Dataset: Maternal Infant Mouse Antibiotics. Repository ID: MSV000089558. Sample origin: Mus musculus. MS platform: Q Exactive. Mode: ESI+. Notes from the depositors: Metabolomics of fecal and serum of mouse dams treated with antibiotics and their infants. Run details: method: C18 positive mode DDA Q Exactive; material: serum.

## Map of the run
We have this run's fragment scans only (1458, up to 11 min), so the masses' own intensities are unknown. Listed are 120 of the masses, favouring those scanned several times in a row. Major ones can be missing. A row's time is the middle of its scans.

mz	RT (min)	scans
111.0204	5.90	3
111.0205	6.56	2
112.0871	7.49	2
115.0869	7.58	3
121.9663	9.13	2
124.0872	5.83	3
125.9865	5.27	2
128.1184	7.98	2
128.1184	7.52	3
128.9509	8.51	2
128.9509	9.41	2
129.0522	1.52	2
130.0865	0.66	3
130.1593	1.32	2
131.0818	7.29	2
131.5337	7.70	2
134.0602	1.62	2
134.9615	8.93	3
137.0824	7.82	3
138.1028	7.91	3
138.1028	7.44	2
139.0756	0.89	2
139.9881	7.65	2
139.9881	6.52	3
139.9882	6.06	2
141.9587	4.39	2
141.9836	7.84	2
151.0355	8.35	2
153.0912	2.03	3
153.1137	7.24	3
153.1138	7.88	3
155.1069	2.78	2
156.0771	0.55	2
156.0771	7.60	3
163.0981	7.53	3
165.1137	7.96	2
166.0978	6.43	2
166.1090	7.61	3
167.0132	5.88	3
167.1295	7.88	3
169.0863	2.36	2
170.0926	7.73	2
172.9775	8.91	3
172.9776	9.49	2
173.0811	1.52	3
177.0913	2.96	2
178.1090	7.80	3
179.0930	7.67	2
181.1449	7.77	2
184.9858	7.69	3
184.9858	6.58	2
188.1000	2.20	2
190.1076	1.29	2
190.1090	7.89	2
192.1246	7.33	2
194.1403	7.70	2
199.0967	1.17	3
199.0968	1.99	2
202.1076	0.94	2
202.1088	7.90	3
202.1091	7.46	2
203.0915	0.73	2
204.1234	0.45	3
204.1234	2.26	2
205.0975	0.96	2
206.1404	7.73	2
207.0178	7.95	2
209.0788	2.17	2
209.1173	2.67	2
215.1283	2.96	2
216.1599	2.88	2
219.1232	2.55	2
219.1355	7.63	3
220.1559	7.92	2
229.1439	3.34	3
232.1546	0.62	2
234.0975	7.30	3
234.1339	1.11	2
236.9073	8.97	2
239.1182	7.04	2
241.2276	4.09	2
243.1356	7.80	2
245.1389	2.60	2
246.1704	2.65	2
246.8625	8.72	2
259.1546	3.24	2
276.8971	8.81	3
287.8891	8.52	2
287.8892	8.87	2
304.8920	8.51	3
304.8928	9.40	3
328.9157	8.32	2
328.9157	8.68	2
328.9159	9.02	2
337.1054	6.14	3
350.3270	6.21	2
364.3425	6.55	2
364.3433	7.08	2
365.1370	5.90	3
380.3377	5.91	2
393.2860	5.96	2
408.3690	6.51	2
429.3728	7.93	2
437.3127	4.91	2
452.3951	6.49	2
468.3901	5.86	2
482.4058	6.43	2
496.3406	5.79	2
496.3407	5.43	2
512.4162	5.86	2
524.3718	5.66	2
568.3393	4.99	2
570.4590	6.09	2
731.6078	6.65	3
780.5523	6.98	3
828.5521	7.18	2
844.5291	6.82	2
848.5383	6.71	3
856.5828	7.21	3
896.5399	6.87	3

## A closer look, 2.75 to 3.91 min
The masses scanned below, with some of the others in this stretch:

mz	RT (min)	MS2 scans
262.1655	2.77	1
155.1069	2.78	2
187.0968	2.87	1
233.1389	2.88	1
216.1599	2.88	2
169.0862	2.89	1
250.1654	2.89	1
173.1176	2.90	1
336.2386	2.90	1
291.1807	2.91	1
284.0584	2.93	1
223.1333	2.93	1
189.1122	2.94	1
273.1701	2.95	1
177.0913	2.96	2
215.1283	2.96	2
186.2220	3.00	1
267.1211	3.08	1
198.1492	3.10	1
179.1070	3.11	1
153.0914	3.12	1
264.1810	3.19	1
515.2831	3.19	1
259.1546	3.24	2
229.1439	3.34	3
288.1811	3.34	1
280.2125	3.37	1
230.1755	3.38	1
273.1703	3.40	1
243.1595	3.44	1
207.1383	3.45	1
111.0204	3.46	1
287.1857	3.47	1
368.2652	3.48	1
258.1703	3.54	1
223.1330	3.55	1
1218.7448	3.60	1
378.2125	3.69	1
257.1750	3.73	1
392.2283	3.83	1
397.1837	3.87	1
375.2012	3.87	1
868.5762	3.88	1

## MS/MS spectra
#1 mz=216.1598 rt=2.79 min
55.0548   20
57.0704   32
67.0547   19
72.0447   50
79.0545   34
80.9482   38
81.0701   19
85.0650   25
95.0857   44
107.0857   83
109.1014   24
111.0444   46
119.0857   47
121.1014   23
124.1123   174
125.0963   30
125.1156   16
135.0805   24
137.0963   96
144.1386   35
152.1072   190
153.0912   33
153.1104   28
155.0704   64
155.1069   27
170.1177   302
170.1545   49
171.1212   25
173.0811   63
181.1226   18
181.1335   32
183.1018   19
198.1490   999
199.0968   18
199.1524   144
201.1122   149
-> C11H22NO3+; most likely C11H21NO3 as [M+H]+. No structure assigned.
Assigned peaks: 198.1490 = C11H20NO2+; 170.1545 = C10H20NO+; 170.1177 = C9H16NO2+; 152.1072 = C9H14NO+; 137.0963 = C9H13O+; 124.1123 = C8H14N+; 119.0857 = C9H11+; 111.0444 = C6H7O2+; 107.0857 = C8H11+; 95.0857 = C7H11+; 72.0447 = C3H6NO+
Candidates for C11H21NO3 [M+H]+, with the chance of each: 0.08 9-(ethylamino)-9-oxononanoic acid, CCNC(=O)CCCCCCCC(=O)O (in silico); 0.04 CN(C)C(=O)CCCCCCCC(=O)O (in silico); 0.88 other

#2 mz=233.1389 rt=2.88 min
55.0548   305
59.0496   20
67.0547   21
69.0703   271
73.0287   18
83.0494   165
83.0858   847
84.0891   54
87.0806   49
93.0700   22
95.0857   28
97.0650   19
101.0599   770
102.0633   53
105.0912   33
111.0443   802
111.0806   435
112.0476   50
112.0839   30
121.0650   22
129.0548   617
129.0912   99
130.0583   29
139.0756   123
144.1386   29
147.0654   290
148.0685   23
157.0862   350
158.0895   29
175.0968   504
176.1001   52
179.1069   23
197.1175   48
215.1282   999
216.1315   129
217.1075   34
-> Tentatively 8-(3-hydroxypropoxy)-8-oxooctanoic acid, O=C(O)CCCCCCC(=O)OCCCO or a related isomer (C11H20O5, [M+H]+).
Assigned peaks: 215.1282 = C11H19O4+; 197.1175 = C11H17O3+; 175.0968 = C8H15O4+; 157.0862 = C8H13O3+; 147.0654 = C6H11O4+; 139.0756 = C8H11O2+; 129.0912 = C7H13O2+; 129.0548 = C6H9O3+; 111.0806 = C7H11O+; 111.0443 = C6H7O2+; 101.0599 = C5H9O2+; 87.0806 = C5H11O+; 83.0858 = C6H11+; 83.0494 = C5H7O+; 69.0703 = C5H9+; 55.0548 = C4H7+
Candidates for C11H20O5 [M+H]+, with the chance of each: 0.38 8-(3-hydroxypropoxy)-8-oxooctanoic acid, O=C(O)CCCCCCC(=O)OCCCO; 0.04 CC(O)COC(=O)CCCCCCC(=O)O (in silico); 0.58 other

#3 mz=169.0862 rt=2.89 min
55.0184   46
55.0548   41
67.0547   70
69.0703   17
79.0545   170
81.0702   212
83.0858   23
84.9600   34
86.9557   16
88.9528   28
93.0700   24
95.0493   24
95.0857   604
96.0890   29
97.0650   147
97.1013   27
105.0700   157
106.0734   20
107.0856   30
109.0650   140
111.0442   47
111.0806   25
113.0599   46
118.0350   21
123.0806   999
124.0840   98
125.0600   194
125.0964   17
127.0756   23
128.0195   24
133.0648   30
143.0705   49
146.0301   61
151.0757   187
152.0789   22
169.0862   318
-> The ion is C9H13O3+.
Assigned peaks: 169.0862 = C9H13O3+ (precursor); 151.0757 = C9H11O2+; 143.0705 = C7H11O3+; 125.0600 = C7H9O2+; 123.0806 = C8H11O+; 113.0599 = C6H9O2+; 111.0442 = C6H7O2+; 109.0650 = C7H9O+; 105.0700 = C8H9+; 97.0650 = C6H9O+; 95.0857 = C7H11+; 81.0702 = C6H9+; 79.0545 = C6H7+; 67.0547 = C5H7+; 55.0548 = C4H7+; 55.0184 = C3H3O+

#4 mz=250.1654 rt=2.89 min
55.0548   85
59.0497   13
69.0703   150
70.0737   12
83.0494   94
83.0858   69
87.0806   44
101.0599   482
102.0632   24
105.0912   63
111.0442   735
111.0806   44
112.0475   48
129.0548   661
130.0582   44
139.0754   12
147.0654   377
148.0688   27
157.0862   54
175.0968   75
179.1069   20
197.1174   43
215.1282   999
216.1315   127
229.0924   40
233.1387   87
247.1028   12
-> Elutes with scan 2, and the two masses fit one molecule, C11H20O5, as [M+H]+ there and [M+NH4]+ here. So this ion is probably C11H24NO5+.
Assigned peaks: 233.1387 = C11H21O5+; 215.1282 = C11H19O4+; 197.1174 = C11H17O3+; 175.0968 = C8H15O4+; 157.0862 = C8H13O3+; 147.0654 = C6H11O4+; 129.0548 = C6H9O3+; 111.0806 = C7H11O+; 111.0442 = C6H7O2+; 105.0912 = C5H13O2+; 101.0599 = C5H9O2+; 87.0806 = C5H11O+; 83.0858 = C6H11+; 83.0494 = C5H7O+; 69.0703 = C5H9+; 55.0548 = C4H7+

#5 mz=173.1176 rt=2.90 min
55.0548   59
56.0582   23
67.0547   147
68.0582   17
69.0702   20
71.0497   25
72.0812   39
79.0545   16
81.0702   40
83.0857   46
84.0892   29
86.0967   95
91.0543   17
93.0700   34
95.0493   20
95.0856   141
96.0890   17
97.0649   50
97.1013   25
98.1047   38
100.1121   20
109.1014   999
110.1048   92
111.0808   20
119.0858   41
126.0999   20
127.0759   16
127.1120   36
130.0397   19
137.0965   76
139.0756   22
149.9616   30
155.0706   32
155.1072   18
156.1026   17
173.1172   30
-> C9H17O3+; most likely C9H16O3 as [M+H]+. No structure assigned.
Assigned peaks: 173.1172 = C9H17O3+ (precursor); 137.0965 = C9H13O+; 119.0858 = C9H11+; 109.1014 = C8H13+; 97.0649 = C6H9O+; 95.0856 = C7H11+; 83.0857 = C6H11+; 81.0702 = C6H9+; 67.0547 = C5H7+; 55.0548 = C4H7+

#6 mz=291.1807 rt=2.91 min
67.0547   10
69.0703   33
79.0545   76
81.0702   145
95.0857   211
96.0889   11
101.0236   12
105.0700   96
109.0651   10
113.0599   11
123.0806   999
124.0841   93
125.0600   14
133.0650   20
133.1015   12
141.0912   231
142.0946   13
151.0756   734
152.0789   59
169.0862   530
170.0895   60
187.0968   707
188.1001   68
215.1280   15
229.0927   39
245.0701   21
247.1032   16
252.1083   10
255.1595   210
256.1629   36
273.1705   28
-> C14H27O6+; most likely C14H26O6 as [M+H]+. No structure assigned.
Assigned peaks: 255.1595 = C14H23O4+; 187.0968 = C9H15O4+; 151.0756 = C9H11O2+; 141.0912 = C8H13O2+; 123.0806 = C8H11O+; 105.0700 = C8H9+; 95.0857 = C7H11+; 81.0702 = C6H9+; 79.0545 = C6H7+

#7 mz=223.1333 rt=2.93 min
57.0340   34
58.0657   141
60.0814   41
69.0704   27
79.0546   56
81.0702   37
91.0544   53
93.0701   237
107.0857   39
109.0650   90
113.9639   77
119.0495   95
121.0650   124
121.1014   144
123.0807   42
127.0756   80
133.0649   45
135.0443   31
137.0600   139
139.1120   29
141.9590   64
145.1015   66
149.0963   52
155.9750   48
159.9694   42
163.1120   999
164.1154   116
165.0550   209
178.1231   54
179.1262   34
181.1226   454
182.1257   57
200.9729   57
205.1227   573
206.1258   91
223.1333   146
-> The ion is C13H19O3+.
Assigned peaks: 223.1333 = C13H19O3+ (precursor); 205.1227 = C13H17O2+; 181.1226 = C11H17O2+; 165.0550 = C9H9O3+; 163.1120 = C11H15O+; 149.0963 = C10H13O+; 145.1015 = C11H13+; 137.0600 = C8H9O2+; 133.0649 = C9H9O+; 127.0756 = C7H11O2+; 123.0807 = C8H11O+; 121.1014 = C9H13+; 121.0650 = C8H9O+; 119.0495 = C8H7O+; 109.0650 = C7H9O+; 93.0701 = C7H9+; 91.0544 = C7H7+; 79.0546 = C6H7+

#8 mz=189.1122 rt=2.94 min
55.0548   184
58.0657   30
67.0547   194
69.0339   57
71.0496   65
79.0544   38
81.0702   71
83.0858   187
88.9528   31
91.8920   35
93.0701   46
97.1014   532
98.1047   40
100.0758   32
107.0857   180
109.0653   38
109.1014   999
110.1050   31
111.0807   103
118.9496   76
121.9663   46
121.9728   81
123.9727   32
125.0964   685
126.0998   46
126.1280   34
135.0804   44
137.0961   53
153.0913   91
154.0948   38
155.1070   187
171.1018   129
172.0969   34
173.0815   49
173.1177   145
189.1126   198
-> C9H17O4+; most likely C9H16O4 as [M+H]+. No structure assigned. Class: Fatty Acyls.
Assigned peaks: 189.1126 = C9H17O4+ (precursor); 173.0815 = C8H13O4+; 171.1018 = C9H15O3+; 153.0913 = C9H13O2+; 135.0804 = C9H11O+; 125.0964 = C8H13O+; 111.0807 = C7H11O+; 109.1014 = C8H13+; 107.0857 = C8H11+; 97.1014 = C7H13+; 93.0701 = C7H9+; 83.0858 = C6H11+; 81.0702 = C6H9+; 71.0496 = C4H7O+; 69.0339 = C4H5O+; 67.0547 = C5H7+; 55.0548 = C4H7+
Candidates for C9H16O4 [M+H]+, with the chance of each: 0.48 Azelaic acid, O=C(O)CCCCCCCC(=O)O; 0.03 3-ethylheptanedioic acid, CCC(CCCC(=O)O)CC(=O)O; 0.03 3,4-dimethylheptanedioic acid, CC(CCC(=O)O)C(C)CC(=O)O; 0.46 other

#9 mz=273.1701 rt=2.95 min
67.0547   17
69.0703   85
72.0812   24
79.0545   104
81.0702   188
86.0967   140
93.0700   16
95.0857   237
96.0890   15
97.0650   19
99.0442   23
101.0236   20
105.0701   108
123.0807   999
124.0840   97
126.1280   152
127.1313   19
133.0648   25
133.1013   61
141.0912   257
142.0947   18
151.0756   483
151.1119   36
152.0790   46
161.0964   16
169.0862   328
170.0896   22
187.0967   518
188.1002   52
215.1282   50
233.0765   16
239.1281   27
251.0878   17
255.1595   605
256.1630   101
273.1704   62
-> Appears at about the same time as scan 6, and together they fit one molecule, C14H26O6, as [M+H]+ there and [M+H-H2O]+ here. The ion is then C14H25O5+.
Assigned peaks: 273.1704 = C14H25O5+ (precursor); 255.1595 = C14H23O4+; 215.1282 = C11H19O4+; 187.0967 = C9H15O4+; 169.0862 = C9H13O3+; 141.0912 = C8H13O2+; 133.1013 = C10H13+; 123.0807 = C8H11O+; 105.0701 = C8H9+; 95.0857 = C7H11+; 81.0702 = C6H9+; 79.0545 = C6H7+; 69.0703 = C5H9+

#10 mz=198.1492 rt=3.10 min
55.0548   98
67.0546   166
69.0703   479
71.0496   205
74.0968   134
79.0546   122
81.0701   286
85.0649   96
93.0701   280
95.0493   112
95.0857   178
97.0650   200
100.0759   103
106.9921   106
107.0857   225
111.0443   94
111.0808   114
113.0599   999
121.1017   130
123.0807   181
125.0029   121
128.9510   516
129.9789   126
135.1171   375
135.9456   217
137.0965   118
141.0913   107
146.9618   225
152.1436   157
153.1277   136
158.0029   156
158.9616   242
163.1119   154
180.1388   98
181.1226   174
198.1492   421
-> The ion is C11H20NO2+.
Assigned peaks: 198.1492 = C11H20NO2+ (precursor); 181.1226 = C11H17O2+; 180.1388 = C11H18NO+; 163.1119 = C11H15O+; 153.1277 = C10H17O+; 152.1436 = C10H18N+; 141.0913 = C8H13O2+; 137.0965 = C9H13O+; 135.1171 = C10H15+; 123.0807 = C8H11O+; 121.1017 = C9H13+; 113.0599 = C6H9O2+; 111.0808 = C7H11O+; 111.0443 = C6H7O2+; 107.0857 = C8H11+; 100.0759 = C5H10NO+; 97.0650 = C6H9O+; 95.0857 = C7H11+; 95.0493 = C6H7O+; 93.0701 = C7H9+; 85.0649 = C5H9O+; 81.0701 = C6H9+; 79.0546 = C6H7+; 74.0968 = C4H12N+; 71.0496 = C4H7O+; 69.0703 = C5H9+; 67.0546 = C5H7+; 55.0548 = C4H7+

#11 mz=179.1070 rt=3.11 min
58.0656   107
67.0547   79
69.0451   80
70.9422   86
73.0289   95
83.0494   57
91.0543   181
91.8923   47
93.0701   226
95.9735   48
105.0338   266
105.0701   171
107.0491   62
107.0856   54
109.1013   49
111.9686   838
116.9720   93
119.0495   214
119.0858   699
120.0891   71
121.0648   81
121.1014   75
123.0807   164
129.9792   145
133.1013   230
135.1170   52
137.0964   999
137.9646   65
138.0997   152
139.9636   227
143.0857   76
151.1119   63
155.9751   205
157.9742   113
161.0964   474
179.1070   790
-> C11H15O2+; most likely C11H14O2 as [M+H]+. No structure assigned.
Assigned peaks: 179.1070 = C11H15O2+ (precursor); 161.0964 = C11H13O+; 151.1119 = C10H15O+; 143.0857 = C11H11+; 137.0964 = C9H13O+; 135.1170 = C10H15+; 133.1013 = C10H13+; 123.0807 = C8H11O+; 121.1014 = C9H13+; 121.0648 = C8H9O+; 119.0858 = C9H11+; 119.0495 = C8H7O+; 109.1013 = C8H13+; 107.0856 = C8H11+; 107.0491 = C7H7O+; 105.0701 = C8H9+; 105.0338 = C7H5O+; 93.0701 = C7H9+; 91.0543 = C7H7+; 83.0494 = C5H7O+; 73.0289 = C3H5O2+; 67.0547 = C5H7+

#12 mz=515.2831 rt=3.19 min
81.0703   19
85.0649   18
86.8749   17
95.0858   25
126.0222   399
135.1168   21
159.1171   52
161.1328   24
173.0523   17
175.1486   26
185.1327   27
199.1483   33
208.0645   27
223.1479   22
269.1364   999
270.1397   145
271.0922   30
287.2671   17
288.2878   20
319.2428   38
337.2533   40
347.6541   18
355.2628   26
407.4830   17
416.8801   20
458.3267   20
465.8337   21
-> C24H44NaO10+; most likely C12H22O5 as [2M+Na]+. No structure assigned. This ion alone may not settle the call.
Assigned peaks: 269.1364 = C12H22NaO5+; 159.1171 = C12H15+

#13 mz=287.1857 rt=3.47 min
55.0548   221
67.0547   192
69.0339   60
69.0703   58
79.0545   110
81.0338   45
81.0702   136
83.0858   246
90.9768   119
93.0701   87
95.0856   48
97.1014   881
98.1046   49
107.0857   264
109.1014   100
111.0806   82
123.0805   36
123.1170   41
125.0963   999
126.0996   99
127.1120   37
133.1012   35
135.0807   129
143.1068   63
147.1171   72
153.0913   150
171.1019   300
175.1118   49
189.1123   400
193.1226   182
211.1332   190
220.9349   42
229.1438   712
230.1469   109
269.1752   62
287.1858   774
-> Best ion formula, uncertain: C15H27O5+.
Assigned peaks: 287.1858 = C15H27O5+ (precursor); 269.1752 = C15H25O4+; 229.1438 = C12H21O4+; 211.1332 = C12H19O3+; 193.1226 = C12H17O2+; 189.1123 = C9H17O4+; 175.1118 = C12H15O+; 171.1019 = C9H15O3+; 153.0913 = C9H13O2+; 147.1171 = C11H15+; 143.1068 = C8H15O2+; 135.0807 = C9H11O+; 125.0963 = C8H13O+; 123.1170 = C9H15+; 111.0806 = C7H11O+; 109.1014 = C8H13+; 107.0857 = C8H11+; 97.1014 = C7H13+; 95.0856 = C7H11+; 93.0701 = C7H9+; 83.0858 = C6H11+; 81.0702 = C6H9+; 81.0338 = C5H5O+; 79.0545 = C6H7+; 69.0703 = C5H9+; 69.0339 = C4H5O+; 67.0547 = C5H7+; 55.0548 = C4H7+

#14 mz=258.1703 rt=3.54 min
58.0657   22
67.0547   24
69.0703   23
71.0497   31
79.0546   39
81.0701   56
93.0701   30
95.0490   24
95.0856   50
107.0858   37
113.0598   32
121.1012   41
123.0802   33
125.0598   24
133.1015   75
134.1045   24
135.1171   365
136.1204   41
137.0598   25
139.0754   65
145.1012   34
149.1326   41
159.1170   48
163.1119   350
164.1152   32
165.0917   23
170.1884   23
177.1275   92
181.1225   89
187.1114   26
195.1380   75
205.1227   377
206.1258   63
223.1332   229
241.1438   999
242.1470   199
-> C13H24NO4+; most likely C13H20O4 as [M+NH4]+. No structure assigned.
Assigned peaks: 241.1438 = C13H21O4+; 223.1332 = C13H19O3+; 205.1227 = C13H17O2+; 195.1380 = C12H19O2+; 181.1225 = C11H17O2+; 177.1275 = C12H17O+; 163.1119 = C11H15O+; 159.1170 = C12H15+; 149.1326 = C11H17+; 139.0754 = C8H11O2+; 135.1171 = C10H15+; 133.1015 = C10H13+; 121.1012 = C9H13+; 95.0856 = C7H11+; 81.0701 = C6H9+

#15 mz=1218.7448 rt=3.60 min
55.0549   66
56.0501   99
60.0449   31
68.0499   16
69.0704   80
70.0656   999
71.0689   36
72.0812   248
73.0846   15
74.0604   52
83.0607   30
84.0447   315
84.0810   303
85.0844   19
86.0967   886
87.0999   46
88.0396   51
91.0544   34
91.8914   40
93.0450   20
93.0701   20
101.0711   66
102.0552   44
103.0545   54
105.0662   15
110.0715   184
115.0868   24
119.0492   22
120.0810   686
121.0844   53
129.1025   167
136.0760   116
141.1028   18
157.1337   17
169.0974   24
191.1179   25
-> Low-mass fragments fit 136.0760 C8H10NO+, 129.1025 C6H13N2O+, 120.0810 C8H10N+, 110.0715 C5H8N3+, 103.0545 C8H7+, 101.0711 C4H9N2O+, 88.0396 C3H6NO2+, 86.0967 C5H12N+, 84.0810 C5H10N+, 84.0447 C4H6NO+, 74.0604 C3H8NO+, 72.0812 C4H10N+, 70.0656 C4H8N+, 69.0704 C5H9+. No confident formula. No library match.

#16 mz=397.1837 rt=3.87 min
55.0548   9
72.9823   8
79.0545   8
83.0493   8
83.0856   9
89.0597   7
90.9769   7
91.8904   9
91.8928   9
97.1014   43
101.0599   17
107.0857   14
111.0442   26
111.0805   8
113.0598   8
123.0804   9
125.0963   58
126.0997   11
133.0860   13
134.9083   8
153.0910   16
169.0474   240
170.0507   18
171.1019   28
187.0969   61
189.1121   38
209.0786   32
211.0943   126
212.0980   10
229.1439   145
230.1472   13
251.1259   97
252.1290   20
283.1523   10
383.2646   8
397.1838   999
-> C18H30NaO8+; most likely C18H30O8 as [M+Na]+. No structure assigned. Class: Carboxylic acids and derivatives.
Assigned peaks: 397.1838 = C18H30NaO8+ (precursor); 283.1523 = C13H24NaO5+; 251.1259 = C12H20NaO4+; 229.1439 = C12H21O4+; 211.0943 = C9H16NaO4+; 209.0786 = C9H14NaO4+; 189.1121 = C9H17O4+; 187.0969 = C9H15O4+; 171.1019 = C9H15O3+; 169.0474 = C6H10NaO4+; 153.0910 = C9H13O2+; 133.0860 = C6H13O3+; 125.0963 = C8H13O+; 111.0442 = C6H7O2+; 107.0857 = C8H11+; 101.0599 = C5H9O2+; 97.1014 = C7H13+
Candidates for C18H30O8 [M+Na]+, with the chance of each: 0.07 CC(COC(=O)CCCCC(=O)O)OC(=O)CCCCCCCC(=O)O (in silico); 0.03 CC(COC(=O)CCCCCCCC(=O)O)OC(=O)CCCCC(=O)O (in silico); 0.90 other

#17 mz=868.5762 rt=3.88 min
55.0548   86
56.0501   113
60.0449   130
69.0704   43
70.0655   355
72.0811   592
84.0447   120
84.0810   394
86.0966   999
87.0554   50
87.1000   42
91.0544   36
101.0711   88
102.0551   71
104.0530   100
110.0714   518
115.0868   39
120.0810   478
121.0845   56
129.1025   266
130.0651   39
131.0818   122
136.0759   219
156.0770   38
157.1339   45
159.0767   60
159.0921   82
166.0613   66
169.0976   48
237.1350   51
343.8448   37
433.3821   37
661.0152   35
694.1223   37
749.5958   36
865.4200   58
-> Low-mass fragments fit 159.0921 C10H11N2+, 159.0767 C6H11N2O3+, 136.0759 C8H10NO+, 131.0818 C5H11N2O2+, 129.1025 C6H13N2O+, 120.0810 C8H10N+, 110.0714 C5H8N3+, 102.0551 C4H8NO2+, 101.0711 C4H9N2O+, 87.0554 C3H7N2O+, 86.0966 C5H12N+, 84.0810 C5H10N+, 84.0447 C4H6NO+, 72.0811 C4H10N+, 70.0655 C4H8N+, 60.0449 C2H6NO+, 55.0548 C4H7+. No confident formula. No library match.

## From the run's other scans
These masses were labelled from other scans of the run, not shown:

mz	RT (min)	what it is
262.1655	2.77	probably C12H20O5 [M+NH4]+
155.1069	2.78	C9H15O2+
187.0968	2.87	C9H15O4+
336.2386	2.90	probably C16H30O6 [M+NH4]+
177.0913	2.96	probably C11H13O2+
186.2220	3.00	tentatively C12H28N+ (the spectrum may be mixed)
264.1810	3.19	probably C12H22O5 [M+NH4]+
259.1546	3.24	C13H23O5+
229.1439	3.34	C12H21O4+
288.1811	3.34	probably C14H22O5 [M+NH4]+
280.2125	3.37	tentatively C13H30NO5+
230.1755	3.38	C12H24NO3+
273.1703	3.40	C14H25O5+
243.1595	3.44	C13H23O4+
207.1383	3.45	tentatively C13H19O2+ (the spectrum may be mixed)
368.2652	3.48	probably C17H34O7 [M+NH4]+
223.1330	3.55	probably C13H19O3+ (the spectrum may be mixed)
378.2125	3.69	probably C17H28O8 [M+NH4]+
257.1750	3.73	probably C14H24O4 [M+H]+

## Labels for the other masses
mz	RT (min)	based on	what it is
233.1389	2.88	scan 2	tentatively 8-(3-hydroxypropoxy)-8-oxooctanoic acid or an isomer, C11H20O5 [M+H]+
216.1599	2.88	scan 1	probably C11H21NO3 [M+H]+
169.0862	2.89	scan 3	C9H13O3+
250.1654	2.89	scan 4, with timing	probably [M+NH4]+ of the molecule that gives 233.1389 (tentatively 8-(3-hydroxypropoxy)-8-oxooctanoic acid or an isomer)
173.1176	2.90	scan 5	probably C9H16O3 [M+H]+
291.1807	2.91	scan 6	probably C14H26O6 [M+H]+
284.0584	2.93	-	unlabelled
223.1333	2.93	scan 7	C13H19O3+
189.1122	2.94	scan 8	probably C9H16O4 [M+H]+
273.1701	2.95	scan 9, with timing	probably [M+H-H2O]+ of the molecule that gives 291.1807 (C14H26O6)
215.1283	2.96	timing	probably [M+H-H2O]+ of the molecule that gives 233.1389 (tentatively 8-(3-hydroxypropoxy)-8-oxooctanoic acid or an isomer)
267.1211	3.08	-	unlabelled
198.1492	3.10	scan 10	C11H20NO2+
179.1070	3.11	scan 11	probably C11H14O2 [M+H]+
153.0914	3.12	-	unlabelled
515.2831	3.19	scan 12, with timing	probably [2M+Na]+ of the molecule that gives 264.1810 (C12H22O5)
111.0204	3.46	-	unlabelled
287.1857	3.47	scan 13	tentatively C15H27O5+
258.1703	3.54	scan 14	probably C13H20O4 [M+NH4]+
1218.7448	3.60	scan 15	unlabelled
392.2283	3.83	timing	probably [M+NH4]+ of the molecule that gives 397.1837 (C18H30O8)
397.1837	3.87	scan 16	probably C18H30O8 [M+Na]+
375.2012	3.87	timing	probably [M+H]+ of the molecule that gives 397.1837 (C18H30O8)
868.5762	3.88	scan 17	unlabelled

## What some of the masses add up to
- At 2.88 min, 3 masses probably come from one molecule, tentatively 8-(3-hydroxypropoxy)-8-oxooctanoic acid or an isomer (C11H20O5): 233.1389 [M+H]+, 250.1654 [M+NH4]+ and 215.1283 [M+H-H2O]+.
- At 2.91 min, 2 masses probably come from one molecule, C14H26O6: 291.1807 [M+H]+ and 273.1701 [M+H-H2O]+.
- At 3.19 min, 2 masses probably come from one molecule, C12H22O5: 264.1810 [M+NH4]+ and 515.2831 [2M+Na]+.
- At 3.87 min, 3 masses probably come from one molecule, C18H30O8: 397.1837 [M+Na]+, 375.2012 [M+H]+ and 392.2283 [M+NH4]+.